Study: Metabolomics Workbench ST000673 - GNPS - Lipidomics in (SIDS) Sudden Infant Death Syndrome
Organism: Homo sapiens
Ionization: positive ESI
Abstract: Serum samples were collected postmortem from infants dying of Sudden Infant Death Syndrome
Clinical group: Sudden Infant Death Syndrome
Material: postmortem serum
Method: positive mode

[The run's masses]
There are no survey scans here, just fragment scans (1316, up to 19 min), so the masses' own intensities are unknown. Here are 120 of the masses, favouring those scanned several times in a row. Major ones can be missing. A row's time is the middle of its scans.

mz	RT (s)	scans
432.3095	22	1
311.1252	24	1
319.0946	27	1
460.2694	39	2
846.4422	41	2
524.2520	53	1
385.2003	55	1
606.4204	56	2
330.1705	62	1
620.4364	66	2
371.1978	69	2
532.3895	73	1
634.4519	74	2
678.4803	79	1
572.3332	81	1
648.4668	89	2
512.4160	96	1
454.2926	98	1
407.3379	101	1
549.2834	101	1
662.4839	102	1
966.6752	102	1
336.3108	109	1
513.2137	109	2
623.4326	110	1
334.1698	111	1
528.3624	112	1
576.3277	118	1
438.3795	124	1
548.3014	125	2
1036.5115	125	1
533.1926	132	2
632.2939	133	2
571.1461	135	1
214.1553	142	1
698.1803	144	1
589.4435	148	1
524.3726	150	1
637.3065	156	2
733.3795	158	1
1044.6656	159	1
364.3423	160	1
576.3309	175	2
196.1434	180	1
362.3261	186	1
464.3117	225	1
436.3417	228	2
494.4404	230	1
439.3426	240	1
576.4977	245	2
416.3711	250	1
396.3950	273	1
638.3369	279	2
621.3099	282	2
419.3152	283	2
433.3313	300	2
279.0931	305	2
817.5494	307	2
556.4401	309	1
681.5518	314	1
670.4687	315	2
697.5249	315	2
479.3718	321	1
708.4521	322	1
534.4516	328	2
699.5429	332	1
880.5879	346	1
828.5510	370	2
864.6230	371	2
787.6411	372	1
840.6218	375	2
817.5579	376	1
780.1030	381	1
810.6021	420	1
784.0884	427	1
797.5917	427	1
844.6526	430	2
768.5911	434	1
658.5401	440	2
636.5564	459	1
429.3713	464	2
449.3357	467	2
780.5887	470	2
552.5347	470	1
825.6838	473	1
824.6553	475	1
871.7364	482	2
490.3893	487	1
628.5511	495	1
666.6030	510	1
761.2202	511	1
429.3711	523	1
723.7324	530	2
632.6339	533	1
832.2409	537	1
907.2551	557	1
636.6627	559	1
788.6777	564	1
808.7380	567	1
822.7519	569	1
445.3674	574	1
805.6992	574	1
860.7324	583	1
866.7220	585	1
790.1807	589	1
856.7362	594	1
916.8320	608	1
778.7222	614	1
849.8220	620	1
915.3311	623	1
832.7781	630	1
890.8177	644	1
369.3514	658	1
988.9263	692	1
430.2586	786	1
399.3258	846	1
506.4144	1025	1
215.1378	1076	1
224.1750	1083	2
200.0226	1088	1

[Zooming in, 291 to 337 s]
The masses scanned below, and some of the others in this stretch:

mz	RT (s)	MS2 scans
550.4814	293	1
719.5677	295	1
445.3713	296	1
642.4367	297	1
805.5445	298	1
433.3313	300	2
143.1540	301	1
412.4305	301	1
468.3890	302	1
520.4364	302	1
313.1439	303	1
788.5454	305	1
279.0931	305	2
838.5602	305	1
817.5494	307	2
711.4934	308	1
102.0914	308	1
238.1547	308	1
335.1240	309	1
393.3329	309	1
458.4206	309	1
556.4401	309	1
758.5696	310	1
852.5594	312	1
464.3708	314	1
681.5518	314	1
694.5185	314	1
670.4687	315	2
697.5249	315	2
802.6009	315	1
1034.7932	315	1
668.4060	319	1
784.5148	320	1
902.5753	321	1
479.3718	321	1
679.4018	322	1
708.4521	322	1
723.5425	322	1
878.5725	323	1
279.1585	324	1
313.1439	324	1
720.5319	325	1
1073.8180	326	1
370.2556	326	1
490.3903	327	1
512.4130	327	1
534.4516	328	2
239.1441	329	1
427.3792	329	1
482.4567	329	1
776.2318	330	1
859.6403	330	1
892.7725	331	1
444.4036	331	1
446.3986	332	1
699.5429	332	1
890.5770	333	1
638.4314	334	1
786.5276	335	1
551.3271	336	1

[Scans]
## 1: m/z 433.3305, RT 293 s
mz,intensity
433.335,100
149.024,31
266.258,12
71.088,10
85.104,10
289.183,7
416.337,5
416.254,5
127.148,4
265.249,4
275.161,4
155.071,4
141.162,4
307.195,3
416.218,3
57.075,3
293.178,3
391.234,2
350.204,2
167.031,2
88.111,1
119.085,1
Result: Fragments with one fitting formula: 155.071 C8H11O3+, 127.148 C9H19+. Formula: undetermined. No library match.

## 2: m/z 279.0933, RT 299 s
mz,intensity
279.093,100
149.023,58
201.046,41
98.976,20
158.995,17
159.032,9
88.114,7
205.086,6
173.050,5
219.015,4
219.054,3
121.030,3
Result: Composition C18H16OP+; not identified further.

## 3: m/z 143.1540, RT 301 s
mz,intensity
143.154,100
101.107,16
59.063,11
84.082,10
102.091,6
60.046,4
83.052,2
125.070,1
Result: Ion C8H19N2+, likely [M+H]+ of C8H18N2; structure open. Class: Organonitrogen compounds.
Possible structures for C8H18N2 [M+H]+ (probability): N,N'-di(propan-2-yl)ethene-1,2-diamine, CC(C)NC=CNC(C)C 6% | N,N'-di(propan-2-yl)ethanimidamide, CC(=NC(C)C)NC(C)C 6% | not listed 88%
Annotated peaks: 84.082: C5H10N+ (C3H9N lost) | 101.107: C5H13N2+ (C3H6 lost) | 143.154: precursor

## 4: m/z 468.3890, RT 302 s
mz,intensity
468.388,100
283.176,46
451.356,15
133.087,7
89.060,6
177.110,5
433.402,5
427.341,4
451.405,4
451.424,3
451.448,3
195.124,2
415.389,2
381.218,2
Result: Ion formula probably C24H54NO7+. The call may need more than this one scan.
Possible structures for C24H50O7 [M+NH4]+ (probability): CCCCCCCCCCOCC(C)OCC(C)OCCOCCOCCOCCO (in silico) 11% | not listed 89%
Annotated peaks: 283.176: C12H27O7+ | 468.388: precursor

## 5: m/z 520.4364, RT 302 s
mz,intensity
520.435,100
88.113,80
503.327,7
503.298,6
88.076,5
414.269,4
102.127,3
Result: Candidate ion formulas, none certain: C32H58NO4+ 0.67. Assuming C32H58NO4+: assigned product ions: 102.127 C6H16N+, 88.113 C5H14N+, 88.076 C4H10NO+. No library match.

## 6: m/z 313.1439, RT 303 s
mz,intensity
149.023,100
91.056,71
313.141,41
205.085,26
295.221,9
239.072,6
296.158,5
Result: [M+H]+ of C19H20O4; probably Benzyl butyl phthalate, CCCCOC(=O)c1ccccc1C(=O)OCc1ccccc1 or a near isomer. Class: Benzene and substituted derivatives. This scan alone may not settle the call.
Annotated peaks: 149.023: C8H5O3+ | 205.085: C12H13O3+ | 313.141: precursor

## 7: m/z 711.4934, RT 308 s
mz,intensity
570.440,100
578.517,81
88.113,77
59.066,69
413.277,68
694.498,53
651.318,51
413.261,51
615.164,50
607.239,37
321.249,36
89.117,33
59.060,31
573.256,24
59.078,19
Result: Fragments with one fitting formula: 88.113 C5H14N+, 59.060 C2H7N2+. Formula: undetermined. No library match.

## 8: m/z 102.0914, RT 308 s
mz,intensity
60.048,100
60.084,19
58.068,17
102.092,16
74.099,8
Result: Ion formula probably C5H12NO+. Much of the strong signal is not assigned to this ion.

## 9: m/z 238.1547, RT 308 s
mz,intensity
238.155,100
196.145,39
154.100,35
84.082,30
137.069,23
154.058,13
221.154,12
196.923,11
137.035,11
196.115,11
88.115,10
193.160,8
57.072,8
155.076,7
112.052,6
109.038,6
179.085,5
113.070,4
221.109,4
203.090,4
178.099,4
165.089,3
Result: Ion formula probably C12H20N3O2+. This ion alone may not settle the call.

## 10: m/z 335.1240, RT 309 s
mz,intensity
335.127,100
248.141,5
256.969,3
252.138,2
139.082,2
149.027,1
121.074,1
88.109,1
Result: Composition C19H20NaO4+; not identified further. This ion alone may not settle the call.

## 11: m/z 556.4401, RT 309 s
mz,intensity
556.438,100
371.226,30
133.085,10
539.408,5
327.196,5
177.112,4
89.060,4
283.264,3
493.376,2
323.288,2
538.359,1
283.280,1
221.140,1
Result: [M+NH4]+ of C28H58O9; a weak lead is Octaethylene glycol monododecyl ether, CCCCCCCCCCCCOCCOCCOCCOCCOCCOCCOCCOCCO or something close to it. Class: Organooxygen compounds.
Possible structures for C28H58O9 [M+NH4]+ (probability): Octaethylene glycol monododecyl ether, CCCCCCCCCCCCOCCOCCOCCOCCOCCOCCOCCOCCO 41% | not listed 59%
Annotated peaks: 89.060: C4H9O2+ | 133.085: C6H13O3+ | 177.112: C8H17O4+ | 283.264: C18H35O2+ | 371.226: C16H35O9+ | 493.376: C26H53O8+ | 556.438: precursor

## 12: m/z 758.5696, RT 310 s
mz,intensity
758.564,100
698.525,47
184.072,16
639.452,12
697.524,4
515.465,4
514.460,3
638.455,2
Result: Composition C42H81NO8P+; not identified further. Class: Glycerophospholipids.
Annotated peaks: 514.460: C34H60NO2+ | 515.465: C31H63O5+ | 698.525: C40H75O7P+• | 758.564: precursor

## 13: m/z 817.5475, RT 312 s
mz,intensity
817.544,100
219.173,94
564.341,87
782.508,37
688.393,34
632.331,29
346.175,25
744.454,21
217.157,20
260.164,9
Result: Ion C48H73N4O7+, likely [M+NH4]+ of C48H69N3O7; structure open. Class: Benzene and substituted derivatives.
Possible structures for C48H69N3O7 [M+NH4]+ (probability): CC(C)(C)c1cc(Cn2c(=O)n(Cc3cc(C(C)(C)C)c(O)c(C(C)(C)C)c3)c(=O)n(C(O)c3cc(C(C)(C)C)c(O)c(C(C)(C)C)c3)c2=O)cc(C(C)(C)C)c1O (in silico) 12% | CC(C)(C)c1cc(Cn2c(=O)n(Cc3cc(C(C)(C)C)c(O)c(C(C)(C)C)c3)c(=O)n(Cc3cc(C(C)(C)C)c(O)c(C(C)(C)CO)c3)c2=O)cc(C(C)(C)C)c1O (in silico) 4% | not listed 84%
Annotated peaks: 219.173: C15H23O+ | 260.164: C16H22NO2+ | 346.175: C18H24N3O4+ | 564.341: C33H46N3O5+ | 632.331: C36H46N3O7+ | 688.393: C40H54N3O7+ | 744.454: C44H62N3O7+ (C4H11N lost) | 782.508: C48H68N3O6+ (H2O + NH3 lost) | 817.544: precursor

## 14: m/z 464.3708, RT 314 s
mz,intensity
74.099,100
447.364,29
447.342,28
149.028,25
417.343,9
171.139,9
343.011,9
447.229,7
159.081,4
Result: Ion formula probably C28H50NO4+. This scan alone may not settle the call.

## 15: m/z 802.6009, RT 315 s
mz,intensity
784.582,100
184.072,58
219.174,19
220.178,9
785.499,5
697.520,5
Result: Ion C44H85NO9P+, likely [M+H]+ of C44H84NO9P; structure open. Class: Glycerophospholipids.
Annotated peaks: 184.072: C5H15NO4P+ | 219.174: C15H23O+ | 784.582: C44H83NO8P+ (H2O lost)

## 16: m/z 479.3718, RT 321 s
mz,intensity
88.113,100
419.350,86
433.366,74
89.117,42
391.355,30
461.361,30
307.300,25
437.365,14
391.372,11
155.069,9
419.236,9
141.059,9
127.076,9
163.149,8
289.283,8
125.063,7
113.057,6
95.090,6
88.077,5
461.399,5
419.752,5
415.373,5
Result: Mass differences fit H2O to 461.361, CH2O2 to 433.366, C2H4O2 to 419.350. Fragments with one fitting formula: 163.149 C12H19+. Formula: undetermined. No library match.

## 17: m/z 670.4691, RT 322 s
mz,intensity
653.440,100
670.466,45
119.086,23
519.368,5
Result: Ion C40H64NO7+, likely [M+NH4]+ of C40H60O7; structure open.
Annotated peaks: 119.086: C9H11+ | 519.368: C31H51O6+ | 653.440: C40H61O7+ (NH3 lost) | 670.466: precursor

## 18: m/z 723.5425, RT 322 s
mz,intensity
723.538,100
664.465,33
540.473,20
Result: Tentatively the lipid SM 34:2;O2 (C39H77N2O6P, [M+Na]+).
Annotated peaks: 540.473: C34H63NNaO2+ | 664.465: C36H68NNaO6P+ (C3H9N lost) | 723.538: precursor

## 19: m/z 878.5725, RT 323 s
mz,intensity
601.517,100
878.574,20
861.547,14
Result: Ion C45H85NO13P+, likely [M+NH4]+ of C45H81O13P; structure open. Class: Glycerophospholipids.
Annotated peaks: 601.517: C39H69O4+ | 861.547: C45H82O13P+ (NH3 lost) | 878.574: precursor

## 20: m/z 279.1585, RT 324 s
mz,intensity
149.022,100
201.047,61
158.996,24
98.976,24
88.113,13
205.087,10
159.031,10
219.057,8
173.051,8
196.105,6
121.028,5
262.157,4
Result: Reads as calcium adduct ion (CaC10H27N2O4+).

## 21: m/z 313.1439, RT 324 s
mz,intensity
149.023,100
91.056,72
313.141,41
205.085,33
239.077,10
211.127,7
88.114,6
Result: Composition C19H21O4+; not identified further. This scan alone may not settle the call.

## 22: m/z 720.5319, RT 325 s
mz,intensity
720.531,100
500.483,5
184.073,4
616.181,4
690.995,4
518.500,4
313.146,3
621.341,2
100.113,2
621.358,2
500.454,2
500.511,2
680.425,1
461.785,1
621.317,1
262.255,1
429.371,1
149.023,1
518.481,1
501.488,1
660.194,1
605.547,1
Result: Tentatively the lipid LPC 34:5 (C42H76NO7P, [M+H-H2O]+).

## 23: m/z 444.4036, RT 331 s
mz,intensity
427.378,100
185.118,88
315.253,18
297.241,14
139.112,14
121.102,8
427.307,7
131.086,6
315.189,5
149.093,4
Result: Ion C26H54NO4+, likely [M+NH4]+ of C26H50O4; structure open. Class: Fatty Acyls.
Annotated peaks: 121.102: C9H13+ | 131.086: C10H11+ | 139.112: C9H15O+ | 185.118: C10H17O3+ | 315.253: C18H35O4+ | 427.378: C26H51O4+ (NH3 lost)

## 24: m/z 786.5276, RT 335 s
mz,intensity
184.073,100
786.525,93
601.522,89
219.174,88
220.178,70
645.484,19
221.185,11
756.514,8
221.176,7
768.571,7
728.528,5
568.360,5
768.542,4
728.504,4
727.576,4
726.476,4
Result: PS 36:3, C42H76NO10P, [M+H]+; phosphatidylserine by its class-specific fragments.
Annotated peaks: 219.174: C15H23O+ | 568.360: C27H55NO9P+ | 601.522: C39H69O4+ | 645.484: C36H70O7P+ | 756.514: C41H75NO9P+ (CH2O lost) | 786.525: precursor

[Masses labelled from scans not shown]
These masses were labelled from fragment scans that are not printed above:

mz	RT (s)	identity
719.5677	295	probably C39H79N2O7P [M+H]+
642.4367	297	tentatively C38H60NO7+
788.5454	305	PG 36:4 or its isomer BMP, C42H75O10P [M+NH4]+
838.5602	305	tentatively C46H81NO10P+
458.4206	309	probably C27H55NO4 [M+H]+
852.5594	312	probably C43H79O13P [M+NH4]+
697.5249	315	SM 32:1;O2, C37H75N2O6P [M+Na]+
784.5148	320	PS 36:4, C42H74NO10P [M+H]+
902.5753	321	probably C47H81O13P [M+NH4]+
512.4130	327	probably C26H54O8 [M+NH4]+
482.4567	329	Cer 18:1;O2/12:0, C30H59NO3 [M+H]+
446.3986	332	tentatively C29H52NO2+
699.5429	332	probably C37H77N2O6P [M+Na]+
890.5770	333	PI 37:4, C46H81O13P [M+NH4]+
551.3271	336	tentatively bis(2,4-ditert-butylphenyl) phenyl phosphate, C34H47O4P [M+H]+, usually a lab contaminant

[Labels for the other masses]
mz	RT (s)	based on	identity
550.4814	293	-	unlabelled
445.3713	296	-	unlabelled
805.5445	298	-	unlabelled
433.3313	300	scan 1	unlabelled
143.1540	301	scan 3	probably C8H18N2 [M+H]+
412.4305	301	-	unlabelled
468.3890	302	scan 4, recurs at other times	tentatively C24H54NO7+ (perhaps background, or a peak's tail)
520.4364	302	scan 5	unlabelled
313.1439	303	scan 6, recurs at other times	likely Benzyl butyl phthalate or an isomer, C19H20O4 [M+H]+, usually a lab contaminant (perhaps background, or a peak's tail)
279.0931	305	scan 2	probably C18H16OP+
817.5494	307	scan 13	probably C48H69N3O7 [M+NH4]+
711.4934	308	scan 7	unlabelled
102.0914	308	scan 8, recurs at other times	tentatively C5H12NO+ (the spectrum may be mixed) (perhaps background, or a peak's tail)
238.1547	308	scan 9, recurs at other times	tentatively C12H20N3O2+ (perhaps background, or a peak's tail)
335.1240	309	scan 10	probably C19H20NaO4+
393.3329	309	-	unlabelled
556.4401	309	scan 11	tentatively Octaethylene glycol monododecyl ether or an isomer, C28H58O9 [M+NH4]+, usually a lab contaminant
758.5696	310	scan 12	C42H81NO8P+
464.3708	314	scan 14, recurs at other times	tentatively C28H50NO4+ (perhaps background, or a peak's tail)
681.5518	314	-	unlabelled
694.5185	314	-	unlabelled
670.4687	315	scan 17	probably C40H60O7 [M+NH4]+
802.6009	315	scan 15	probably C44H84NO9P [M+H]+
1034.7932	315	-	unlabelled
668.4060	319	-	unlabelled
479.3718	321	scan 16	unlabelled
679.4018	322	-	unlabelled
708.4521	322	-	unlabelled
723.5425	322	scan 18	tentatively SM 34:2;O2, C39H77N2O6P [M+Na]+
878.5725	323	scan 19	probably C45H81O13P [M+NH4]+
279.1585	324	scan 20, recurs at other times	probably a calcium adduct ion (perhaps background, or a peak's tail)
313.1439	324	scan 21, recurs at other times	probably C19H21O4+ (perhaps background, or a peak's tail)
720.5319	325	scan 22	tentatively LPC 34:5, C42H76NO7P [M+H-H2O]+
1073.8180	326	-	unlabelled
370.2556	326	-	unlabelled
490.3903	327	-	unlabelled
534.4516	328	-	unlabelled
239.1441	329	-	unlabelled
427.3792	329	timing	probably [M+H]+ of the molecule that gives 444.4036 (C26H50O4)
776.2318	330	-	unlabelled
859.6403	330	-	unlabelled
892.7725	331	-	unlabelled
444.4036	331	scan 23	probably C26H50O4 [M+NH4]+
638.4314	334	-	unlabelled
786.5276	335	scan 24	PS 36:3, C42H76NO10P [M+H]+

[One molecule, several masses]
- At 331 s, 2 masses probably come from one molecule, C26H50O4: 444.4036 [M+NH4]+ and 427.3792 [M+H]+.